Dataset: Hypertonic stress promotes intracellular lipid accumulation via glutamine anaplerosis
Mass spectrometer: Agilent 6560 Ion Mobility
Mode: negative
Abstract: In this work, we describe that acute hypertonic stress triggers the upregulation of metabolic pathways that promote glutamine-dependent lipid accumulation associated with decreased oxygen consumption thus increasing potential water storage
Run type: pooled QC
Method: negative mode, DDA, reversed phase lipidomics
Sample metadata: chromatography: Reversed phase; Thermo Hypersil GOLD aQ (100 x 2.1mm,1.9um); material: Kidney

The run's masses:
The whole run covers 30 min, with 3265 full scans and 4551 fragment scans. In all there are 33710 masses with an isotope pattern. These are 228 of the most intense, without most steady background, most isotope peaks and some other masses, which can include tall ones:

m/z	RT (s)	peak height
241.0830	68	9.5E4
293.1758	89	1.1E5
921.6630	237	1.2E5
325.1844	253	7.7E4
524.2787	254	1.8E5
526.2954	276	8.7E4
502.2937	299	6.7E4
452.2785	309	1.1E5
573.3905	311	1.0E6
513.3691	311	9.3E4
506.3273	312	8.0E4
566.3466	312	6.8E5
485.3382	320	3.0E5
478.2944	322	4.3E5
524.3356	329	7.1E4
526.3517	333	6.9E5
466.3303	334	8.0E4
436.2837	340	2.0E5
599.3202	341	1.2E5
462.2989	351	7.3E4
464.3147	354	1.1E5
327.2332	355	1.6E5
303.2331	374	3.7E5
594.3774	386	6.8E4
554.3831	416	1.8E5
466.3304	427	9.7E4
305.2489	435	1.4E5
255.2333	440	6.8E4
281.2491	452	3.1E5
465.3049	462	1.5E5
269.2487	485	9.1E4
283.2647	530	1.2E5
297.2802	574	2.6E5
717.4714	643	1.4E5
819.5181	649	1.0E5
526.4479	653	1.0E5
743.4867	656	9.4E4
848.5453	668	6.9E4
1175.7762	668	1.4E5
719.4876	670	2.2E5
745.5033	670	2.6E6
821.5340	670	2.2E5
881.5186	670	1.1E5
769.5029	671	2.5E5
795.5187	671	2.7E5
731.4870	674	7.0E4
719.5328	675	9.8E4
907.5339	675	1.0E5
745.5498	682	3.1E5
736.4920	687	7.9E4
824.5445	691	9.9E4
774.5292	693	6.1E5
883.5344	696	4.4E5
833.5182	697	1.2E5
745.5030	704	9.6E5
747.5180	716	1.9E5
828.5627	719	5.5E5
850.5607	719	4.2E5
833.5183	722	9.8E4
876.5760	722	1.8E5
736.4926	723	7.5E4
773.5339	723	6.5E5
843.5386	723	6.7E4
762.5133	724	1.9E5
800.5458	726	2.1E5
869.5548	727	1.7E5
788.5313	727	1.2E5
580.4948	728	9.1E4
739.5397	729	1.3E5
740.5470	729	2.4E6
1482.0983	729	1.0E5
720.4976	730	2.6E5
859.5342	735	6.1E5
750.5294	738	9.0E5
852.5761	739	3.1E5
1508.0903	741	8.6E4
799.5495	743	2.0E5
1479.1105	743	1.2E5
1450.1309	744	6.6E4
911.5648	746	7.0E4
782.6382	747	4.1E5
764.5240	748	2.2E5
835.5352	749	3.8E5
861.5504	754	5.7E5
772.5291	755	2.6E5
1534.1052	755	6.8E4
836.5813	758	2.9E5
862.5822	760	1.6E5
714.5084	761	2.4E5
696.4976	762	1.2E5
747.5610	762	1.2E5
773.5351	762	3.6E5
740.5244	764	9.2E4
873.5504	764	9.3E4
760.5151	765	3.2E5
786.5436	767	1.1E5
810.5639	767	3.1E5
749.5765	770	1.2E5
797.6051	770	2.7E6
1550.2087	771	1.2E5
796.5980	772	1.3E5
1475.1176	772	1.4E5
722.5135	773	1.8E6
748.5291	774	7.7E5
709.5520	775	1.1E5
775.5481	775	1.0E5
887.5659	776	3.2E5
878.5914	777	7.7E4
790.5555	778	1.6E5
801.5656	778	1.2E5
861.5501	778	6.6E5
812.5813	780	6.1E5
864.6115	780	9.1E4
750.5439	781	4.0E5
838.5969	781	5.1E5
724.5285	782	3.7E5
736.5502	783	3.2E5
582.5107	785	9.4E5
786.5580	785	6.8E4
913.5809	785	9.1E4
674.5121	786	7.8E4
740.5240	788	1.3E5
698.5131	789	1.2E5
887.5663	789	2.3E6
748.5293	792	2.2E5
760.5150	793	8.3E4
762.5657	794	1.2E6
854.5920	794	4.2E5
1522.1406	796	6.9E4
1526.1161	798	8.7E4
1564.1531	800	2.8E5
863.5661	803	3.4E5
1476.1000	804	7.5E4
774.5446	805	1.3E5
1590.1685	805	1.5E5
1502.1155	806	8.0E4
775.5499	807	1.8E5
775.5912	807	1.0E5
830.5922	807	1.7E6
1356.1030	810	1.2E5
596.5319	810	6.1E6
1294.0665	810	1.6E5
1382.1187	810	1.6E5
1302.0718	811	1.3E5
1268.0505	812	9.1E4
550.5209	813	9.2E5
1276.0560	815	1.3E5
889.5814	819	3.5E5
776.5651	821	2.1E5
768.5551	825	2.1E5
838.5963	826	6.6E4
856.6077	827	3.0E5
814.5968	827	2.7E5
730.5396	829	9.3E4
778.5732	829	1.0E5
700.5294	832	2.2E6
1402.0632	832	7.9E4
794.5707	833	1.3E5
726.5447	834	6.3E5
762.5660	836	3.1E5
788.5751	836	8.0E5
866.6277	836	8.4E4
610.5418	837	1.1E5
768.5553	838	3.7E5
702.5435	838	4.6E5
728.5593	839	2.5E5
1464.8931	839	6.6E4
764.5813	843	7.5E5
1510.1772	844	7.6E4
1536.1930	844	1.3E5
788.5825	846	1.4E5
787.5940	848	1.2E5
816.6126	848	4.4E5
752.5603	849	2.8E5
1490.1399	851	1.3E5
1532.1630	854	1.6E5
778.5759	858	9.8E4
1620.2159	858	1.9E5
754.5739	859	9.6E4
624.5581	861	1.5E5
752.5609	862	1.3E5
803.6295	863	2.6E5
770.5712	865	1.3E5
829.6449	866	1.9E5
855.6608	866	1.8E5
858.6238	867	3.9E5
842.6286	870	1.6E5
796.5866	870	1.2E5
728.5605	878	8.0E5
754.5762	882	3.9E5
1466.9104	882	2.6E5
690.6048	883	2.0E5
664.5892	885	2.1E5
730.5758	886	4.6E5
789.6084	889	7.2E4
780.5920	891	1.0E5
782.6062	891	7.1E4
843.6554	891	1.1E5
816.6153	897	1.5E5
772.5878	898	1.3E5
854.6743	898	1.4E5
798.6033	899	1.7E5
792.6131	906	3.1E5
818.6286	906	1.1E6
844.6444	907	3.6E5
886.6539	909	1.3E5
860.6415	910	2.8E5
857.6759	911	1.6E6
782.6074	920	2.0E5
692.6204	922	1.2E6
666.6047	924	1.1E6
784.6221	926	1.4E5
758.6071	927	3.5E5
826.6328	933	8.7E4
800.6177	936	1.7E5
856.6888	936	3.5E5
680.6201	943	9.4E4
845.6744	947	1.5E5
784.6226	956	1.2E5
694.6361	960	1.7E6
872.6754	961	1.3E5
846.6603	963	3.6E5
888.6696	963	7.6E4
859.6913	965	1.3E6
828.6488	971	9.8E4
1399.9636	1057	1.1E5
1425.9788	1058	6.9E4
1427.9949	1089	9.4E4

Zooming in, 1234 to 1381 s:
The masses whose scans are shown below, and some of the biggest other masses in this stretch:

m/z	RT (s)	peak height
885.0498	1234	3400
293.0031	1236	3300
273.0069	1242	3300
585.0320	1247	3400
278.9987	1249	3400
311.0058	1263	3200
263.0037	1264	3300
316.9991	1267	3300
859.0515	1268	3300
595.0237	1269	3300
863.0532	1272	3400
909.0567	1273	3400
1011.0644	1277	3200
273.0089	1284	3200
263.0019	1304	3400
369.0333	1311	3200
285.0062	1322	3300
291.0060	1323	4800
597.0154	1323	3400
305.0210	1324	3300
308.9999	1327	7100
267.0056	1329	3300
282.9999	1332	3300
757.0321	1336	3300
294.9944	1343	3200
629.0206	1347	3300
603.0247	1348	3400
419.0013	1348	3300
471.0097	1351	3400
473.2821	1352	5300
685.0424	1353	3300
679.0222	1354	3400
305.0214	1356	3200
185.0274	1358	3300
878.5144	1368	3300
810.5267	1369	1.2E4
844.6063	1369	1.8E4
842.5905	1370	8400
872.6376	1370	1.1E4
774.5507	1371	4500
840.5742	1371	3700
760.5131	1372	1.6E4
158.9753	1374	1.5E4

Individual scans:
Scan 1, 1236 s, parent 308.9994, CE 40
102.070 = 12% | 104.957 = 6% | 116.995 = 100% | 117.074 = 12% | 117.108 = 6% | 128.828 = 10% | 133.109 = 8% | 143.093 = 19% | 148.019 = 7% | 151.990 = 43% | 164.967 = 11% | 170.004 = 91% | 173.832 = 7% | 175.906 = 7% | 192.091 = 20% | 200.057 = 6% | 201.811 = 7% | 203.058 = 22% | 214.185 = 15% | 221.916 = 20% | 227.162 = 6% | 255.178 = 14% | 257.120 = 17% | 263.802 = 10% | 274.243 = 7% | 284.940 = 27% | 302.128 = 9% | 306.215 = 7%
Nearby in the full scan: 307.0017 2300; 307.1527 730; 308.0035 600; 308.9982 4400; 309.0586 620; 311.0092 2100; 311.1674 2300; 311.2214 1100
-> No annotation.

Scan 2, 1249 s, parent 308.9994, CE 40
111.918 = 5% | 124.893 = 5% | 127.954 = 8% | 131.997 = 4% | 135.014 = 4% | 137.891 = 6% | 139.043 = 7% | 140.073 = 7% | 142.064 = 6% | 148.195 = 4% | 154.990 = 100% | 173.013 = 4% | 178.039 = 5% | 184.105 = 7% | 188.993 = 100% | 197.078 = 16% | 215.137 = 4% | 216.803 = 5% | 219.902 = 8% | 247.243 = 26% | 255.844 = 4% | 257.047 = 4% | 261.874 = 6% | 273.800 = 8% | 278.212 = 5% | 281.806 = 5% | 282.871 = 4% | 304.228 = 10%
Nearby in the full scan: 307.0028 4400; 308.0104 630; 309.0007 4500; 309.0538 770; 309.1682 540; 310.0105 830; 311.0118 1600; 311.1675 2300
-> Tentative composition C14H10ClO4S-. Some main peaks are unassigned, so the spectrum may be mixed.

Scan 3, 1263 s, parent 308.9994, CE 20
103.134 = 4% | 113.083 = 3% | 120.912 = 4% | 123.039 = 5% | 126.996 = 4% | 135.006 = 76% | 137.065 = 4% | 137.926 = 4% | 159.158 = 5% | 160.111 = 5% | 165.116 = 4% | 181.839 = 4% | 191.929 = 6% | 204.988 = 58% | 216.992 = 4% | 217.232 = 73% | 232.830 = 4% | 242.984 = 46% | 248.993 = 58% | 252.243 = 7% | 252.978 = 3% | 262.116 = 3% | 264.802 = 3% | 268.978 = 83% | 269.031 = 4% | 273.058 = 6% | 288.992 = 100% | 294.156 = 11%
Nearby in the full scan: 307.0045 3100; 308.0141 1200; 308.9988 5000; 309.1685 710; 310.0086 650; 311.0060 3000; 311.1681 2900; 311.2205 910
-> Tentative composition C12H3F6O3-. Some main peaks are unassigned, so the spectrum may be mixed.

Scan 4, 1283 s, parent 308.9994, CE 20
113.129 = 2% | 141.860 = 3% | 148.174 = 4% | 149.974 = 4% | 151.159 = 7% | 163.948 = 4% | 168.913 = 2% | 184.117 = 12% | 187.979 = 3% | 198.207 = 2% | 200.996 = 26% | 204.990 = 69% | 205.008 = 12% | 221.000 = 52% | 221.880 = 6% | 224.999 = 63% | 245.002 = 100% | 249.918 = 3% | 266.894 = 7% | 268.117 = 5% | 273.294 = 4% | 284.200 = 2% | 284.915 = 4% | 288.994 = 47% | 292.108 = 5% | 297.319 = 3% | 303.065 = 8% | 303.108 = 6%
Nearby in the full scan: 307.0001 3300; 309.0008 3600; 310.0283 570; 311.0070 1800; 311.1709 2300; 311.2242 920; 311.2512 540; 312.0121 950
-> C12H3F6O3-; most likely C12H4F6O3 as [M-H]-. No structure assigned.
Assigned peaks:
200.996 C9HF4O-
245.002 C11H2F5O- loss of CHFO2

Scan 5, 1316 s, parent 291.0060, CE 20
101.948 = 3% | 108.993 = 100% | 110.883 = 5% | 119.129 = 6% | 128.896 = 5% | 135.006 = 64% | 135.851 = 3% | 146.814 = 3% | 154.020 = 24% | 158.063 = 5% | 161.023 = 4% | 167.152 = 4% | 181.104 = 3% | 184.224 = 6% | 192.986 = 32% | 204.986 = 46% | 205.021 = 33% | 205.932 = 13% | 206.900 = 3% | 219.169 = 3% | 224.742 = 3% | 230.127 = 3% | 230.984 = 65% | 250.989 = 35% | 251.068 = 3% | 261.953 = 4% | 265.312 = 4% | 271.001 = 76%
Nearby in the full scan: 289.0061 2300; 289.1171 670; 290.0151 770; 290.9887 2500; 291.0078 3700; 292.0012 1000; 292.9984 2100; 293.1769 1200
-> Tentative composition C10H6F3N2O3S-.
Assigned peaks:
135.006 C5H2F3O-
192.986 C5F3N2O3- loss of C5H6S
230.984 C8H2F3N2OS- loss of C2H4O2

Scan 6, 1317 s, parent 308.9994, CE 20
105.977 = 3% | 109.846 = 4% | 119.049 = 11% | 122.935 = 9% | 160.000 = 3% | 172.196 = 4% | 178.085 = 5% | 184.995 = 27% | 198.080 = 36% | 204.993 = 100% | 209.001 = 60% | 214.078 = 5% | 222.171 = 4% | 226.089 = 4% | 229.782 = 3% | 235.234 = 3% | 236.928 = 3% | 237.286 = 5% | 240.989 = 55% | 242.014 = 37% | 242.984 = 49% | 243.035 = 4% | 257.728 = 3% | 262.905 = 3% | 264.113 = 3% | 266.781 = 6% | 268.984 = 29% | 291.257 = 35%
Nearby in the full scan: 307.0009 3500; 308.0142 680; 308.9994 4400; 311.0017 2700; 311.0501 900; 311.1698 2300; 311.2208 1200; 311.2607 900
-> Tentative composition C12H3F6O3-. Some main peaks are unassigned, so the spectrum may be mixed.

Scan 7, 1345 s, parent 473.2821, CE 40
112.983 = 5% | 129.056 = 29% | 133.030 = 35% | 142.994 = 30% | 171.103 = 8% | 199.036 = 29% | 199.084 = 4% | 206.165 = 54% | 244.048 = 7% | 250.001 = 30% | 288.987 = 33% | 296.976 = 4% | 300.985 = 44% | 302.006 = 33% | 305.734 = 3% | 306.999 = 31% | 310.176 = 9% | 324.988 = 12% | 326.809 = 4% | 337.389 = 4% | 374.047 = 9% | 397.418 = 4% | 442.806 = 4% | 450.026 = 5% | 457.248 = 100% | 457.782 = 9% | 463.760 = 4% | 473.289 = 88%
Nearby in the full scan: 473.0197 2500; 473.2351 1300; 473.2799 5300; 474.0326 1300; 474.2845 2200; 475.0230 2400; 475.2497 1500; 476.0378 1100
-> No confident match or formula.

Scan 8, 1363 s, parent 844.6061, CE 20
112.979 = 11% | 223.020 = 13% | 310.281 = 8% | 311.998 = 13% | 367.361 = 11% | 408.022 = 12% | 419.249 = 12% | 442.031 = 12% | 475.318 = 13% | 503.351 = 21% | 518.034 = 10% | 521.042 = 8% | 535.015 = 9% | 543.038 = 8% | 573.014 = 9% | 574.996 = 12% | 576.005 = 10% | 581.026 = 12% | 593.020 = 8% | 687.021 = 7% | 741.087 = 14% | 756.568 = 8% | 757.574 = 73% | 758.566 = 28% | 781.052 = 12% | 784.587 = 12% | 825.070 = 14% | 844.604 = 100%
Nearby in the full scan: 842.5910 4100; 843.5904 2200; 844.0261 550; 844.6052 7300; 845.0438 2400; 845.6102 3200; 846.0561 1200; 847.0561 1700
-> Tentative composition C46H87NO10P-.

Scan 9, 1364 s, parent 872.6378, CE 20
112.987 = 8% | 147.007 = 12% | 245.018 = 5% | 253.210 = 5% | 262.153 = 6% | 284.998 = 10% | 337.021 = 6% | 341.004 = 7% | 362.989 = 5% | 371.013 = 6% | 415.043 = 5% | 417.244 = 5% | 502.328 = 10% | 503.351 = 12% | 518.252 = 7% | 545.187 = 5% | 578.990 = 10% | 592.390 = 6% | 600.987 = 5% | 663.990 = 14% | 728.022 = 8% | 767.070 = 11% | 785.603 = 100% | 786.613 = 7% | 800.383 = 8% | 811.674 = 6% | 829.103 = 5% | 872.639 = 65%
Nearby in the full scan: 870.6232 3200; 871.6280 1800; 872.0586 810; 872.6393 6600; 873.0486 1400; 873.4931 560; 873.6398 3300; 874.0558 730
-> Ion formula C48H91NO10P-; adduct and structure open.
Assigned peaks:
112.987 C4HO4-
147.007 CH8O6P-
502.328 C26H49NO6P-
518.252 C24H41NO9P-
785.603 C45H86O8P- loss of C3H5NO2
872.639 C48H91NO10P- precursor

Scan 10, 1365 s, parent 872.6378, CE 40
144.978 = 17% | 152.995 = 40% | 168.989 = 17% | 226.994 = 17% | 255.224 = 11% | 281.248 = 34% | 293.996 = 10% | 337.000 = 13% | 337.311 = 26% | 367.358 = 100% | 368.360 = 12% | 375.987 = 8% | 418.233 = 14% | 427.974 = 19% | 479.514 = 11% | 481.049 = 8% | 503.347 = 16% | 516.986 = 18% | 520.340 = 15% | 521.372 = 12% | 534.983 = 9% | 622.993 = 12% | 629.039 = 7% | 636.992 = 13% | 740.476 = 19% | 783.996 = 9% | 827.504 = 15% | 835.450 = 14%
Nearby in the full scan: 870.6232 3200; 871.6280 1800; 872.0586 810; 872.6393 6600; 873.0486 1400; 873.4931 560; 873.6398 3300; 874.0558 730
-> C48H91NO10P-; most likely C48H92NO10P as [M-H]-. No structure assigned.
Assigned peaks:
144.978 C4HO6-
152.995 C3H6O5P-
168.989 C3H6O6P-
281.248 C18H33O2-
337.311 C22H41O2-
367.358 C24H47O2-
503.347 C27H52O6P-
520.340 C26H51NO7P-
521.372 C30H51NO6-•

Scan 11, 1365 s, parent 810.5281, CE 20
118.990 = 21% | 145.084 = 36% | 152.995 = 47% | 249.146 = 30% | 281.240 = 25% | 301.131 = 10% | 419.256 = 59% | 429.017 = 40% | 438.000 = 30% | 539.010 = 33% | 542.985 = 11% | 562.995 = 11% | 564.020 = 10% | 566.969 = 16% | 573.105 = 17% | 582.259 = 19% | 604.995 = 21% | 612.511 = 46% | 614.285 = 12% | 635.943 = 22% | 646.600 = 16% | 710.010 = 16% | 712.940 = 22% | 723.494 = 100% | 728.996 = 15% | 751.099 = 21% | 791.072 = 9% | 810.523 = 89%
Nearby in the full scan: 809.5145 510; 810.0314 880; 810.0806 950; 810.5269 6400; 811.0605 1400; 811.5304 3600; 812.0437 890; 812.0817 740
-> Tentatively the lipid PS 38:4 (C44H78NO10P, [M-H]-).

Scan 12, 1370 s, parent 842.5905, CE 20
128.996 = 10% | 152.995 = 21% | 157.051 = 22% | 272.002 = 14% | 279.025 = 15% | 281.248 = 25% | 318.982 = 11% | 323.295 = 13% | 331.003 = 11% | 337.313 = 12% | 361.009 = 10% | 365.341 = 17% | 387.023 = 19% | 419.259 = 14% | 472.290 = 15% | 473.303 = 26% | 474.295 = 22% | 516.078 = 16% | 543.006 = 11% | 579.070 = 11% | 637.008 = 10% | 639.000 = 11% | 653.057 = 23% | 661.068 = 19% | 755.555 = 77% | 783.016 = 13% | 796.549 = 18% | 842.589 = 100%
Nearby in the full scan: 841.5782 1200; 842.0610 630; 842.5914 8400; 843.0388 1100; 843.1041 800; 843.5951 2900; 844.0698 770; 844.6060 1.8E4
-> Tentative composition C46H85NO10P-. Likely class: Glycerophospholipids.
Assigned peaks:
128.996 CH6O5P-
152.995 C3H6O5P-
157.051 C7H9O4-
281.248 C18H33O2-
323.295 C21H39O2-
365.341 C24H45O2-
419.259 C28H35O3-
473.303 C25H46O6P-
755.555 C43H80O8P- loss of C3H5NO2
796.549 C44H79NO9P- loss of C2H6O
842.589 C46H85NO10P- precursor

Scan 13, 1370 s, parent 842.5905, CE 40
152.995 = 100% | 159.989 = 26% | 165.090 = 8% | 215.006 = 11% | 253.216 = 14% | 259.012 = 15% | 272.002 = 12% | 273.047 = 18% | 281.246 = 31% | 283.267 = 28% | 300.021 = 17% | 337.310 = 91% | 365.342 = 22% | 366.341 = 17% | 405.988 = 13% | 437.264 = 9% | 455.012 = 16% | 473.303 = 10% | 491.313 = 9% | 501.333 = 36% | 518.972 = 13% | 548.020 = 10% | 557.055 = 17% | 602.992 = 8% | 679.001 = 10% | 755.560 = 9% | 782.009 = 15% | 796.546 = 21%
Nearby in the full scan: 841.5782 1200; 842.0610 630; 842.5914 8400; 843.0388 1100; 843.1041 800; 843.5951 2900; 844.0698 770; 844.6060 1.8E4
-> phosphatidylserine; PS 40:2; C46H86NO10P; [M-H]-. Only the total of carbons and double bonds is known.
Assigned peaks:
152.995 C3H6O5P-
159.989 C4H2NO6-
253.216 C16H29O2-
337.310 C22H41O2-
365.342 C24H45O2-
473.303 C25H46O6P-
491.313 C25H48O7P-
501.333 C27H50O6P-
796.546 C44H79NO9P- loss of C2H6O

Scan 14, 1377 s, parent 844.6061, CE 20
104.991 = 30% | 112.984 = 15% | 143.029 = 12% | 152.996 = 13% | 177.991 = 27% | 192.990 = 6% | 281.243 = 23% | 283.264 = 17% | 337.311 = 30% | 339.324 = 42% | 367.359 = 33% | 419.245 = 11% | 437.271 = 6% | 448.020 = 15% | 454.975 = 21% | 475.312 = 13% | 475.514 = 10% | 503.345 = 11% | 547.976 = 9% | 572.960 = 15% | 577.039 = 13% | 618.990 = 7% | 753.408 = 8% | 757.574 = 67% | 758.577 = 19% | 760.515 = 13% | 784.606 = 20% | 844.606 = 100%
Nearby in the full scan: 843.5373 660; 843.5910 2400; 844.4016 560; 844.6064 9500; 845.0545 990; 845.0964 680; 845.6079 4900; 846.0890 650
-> phosphatidylserine; PS 18:0_22:1; C46H88NO10P; [M-H]-.
Assigned peaks:
152.996 C3H6O5P-
177.991 C4H5NO5P-
192.990 C5H6O6P-
283.264 C18H35O2-
337.311 C22H41O2-
419.245 C27H33NO3-•
757.574 C43H82O8P- loss of C3H5NO2
844.606 C46H87NO10P- precursor

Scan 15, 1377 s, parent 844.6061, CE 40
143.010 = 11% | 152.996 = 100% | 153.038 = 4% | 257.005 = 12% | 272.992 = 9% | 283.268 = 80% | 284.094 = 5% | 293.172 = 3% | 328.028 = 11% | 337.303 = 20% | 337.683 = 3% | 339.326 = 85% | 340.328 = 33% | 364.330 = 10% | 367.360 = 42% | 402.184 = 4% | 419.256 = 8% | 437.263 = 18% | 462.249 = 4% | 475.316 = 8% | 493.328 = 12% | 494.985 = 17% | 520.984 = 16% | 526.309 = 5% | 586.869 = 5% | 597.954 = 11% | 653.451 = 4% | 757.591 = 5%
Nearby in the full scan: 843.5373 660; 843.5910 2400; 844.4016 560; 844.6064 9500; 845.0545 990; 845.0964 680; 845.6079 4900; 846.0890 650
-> C46H87NO10P-; most likely C46H88NO10P as [M-H]-. No structure assigned.

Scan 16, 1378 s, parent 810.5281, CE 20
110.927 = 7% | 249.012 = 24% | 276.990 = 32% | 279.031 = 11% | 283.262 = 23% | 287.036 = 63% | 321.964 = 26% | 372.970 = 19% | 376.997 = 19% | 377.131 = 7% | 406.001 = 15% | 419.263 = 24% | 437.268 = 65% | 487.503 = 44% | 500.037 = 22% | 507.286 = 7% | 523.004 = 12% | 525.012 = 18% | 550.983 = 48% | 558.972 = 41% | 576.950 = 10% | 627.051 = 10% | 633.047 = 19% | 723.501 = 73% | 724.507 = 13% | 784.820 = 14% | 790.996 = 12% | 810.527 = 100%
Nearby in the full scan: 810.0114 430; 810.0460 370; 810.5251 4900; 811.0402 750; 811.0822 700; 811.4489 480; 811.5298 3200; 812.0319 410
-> Tentative composition C44H77NO10P-.

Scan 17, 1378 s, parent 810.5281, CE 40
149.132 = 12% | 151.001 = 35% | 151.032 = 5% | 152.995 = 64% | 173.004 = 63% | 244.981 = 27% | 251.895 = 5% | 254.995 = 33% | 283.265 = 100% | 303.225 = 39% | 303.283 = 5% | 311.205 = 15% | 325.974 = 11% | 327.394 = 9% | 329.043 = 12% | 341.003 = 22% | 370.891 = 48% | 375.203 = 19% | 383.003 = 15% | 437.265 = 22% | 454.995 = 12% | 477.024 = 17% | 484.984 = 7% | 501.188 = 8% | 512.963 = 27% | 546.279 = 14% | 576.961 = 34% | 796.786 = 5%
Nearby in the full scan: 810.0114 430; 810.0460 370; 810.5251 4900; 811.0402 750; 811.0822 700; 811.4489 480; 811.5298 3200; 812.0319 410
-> Tentative composition C44H77NO10P-.

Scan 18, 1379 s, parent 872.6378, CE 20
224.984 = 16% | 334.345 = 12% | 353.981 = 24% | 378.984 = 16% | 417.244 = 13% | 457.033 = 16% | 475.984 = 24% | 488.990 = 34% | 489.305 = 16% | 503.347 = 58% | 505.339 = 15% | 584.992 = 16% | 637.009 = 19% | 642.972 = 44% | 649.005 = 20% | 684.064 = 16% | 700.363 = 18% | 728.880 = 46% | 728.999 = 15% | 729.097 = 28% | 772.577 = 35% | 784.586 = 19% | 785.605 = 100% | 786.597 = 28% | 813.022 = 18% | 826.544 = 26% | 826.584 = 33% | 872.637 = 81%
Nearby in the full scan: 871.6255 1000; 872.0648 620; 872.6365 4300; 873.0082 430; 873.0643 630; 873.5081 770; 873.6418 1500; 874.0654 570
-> Ion formula C48H91NO10P-; adduct and structure open.

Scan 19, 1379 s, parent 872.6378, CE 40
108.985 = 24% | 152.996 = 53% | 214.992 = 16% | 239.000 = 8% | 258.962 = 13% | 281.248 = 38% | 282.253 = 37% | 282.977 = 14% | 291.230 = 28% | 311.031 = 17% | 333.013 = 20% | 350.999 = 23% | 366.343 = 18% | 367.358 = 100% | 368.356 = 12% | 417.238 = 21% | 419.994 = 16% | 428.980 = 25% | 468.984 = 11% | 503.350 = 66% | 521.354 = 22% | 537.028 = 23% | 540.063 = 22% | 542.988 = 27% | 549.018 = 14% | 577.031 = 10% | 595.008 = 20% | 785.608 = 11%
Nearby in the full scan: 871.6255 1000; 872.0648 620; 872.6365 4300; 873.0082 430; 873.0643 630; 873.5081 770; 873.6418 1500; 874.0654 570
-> [M-H]- of PS 18:1_24:0, C48H92NO10P (rule-based lipid annotation). Double-bond positions are not determined.
Assigned peaks:
152.996 C3H6O5P-
281.248 C18H33O2-
311.031 C13H12O7P-
367.358 C24H47O2-
503.350 C27H52O6P-

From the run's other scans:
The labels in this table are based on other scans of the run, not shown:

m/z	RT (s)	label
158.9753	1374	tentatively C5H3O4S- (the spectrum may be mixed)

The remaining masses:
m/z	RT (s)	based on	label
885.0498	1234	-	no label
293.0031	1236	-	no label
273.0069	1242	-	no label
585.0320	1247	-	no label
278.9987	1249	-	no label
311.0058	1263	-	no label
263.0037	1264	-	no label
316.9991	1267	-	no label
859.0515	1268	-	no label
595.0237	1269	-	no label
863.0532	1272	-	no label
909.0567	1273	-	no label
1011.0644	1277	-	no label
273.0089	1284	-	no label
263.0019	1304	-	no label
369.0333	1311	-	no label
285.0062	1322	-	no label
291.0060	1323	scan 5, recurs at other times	tentatively C10H6F3N2O3S- (perhaps background, or a peak's tail)
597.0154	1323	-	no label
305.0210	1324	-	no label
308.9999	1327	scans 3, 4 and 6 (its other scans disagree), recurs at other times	probably C12H4F6O3 [M-H]- (perhaps background, or a peak's tail)
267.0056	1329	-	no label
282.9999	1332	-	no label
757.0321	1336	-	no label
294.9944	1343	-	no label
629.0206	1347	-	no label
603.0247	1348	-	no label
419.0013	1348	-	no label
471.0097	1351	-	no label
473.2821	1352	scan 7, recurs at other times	no label (perhaps background, or a peak's tail)
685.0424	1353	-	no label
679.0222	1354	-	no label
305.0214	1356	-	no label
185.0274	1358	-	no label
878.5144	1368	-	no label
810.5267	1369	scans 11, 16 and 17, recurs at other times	tentatively PS 38:4, C44H78NO10P [M-H]- (perhaps background, or a peak's tail)
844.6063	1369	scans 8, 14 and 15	PS 18:0_22:1, C46H88NO10P [M-H]-
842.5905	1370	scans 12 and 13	PS 40:2, C46H86NO10P [M-H]-
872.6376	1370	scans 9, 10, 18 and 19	PS 18:1_24:0, C48H92NO10P [M-H]-
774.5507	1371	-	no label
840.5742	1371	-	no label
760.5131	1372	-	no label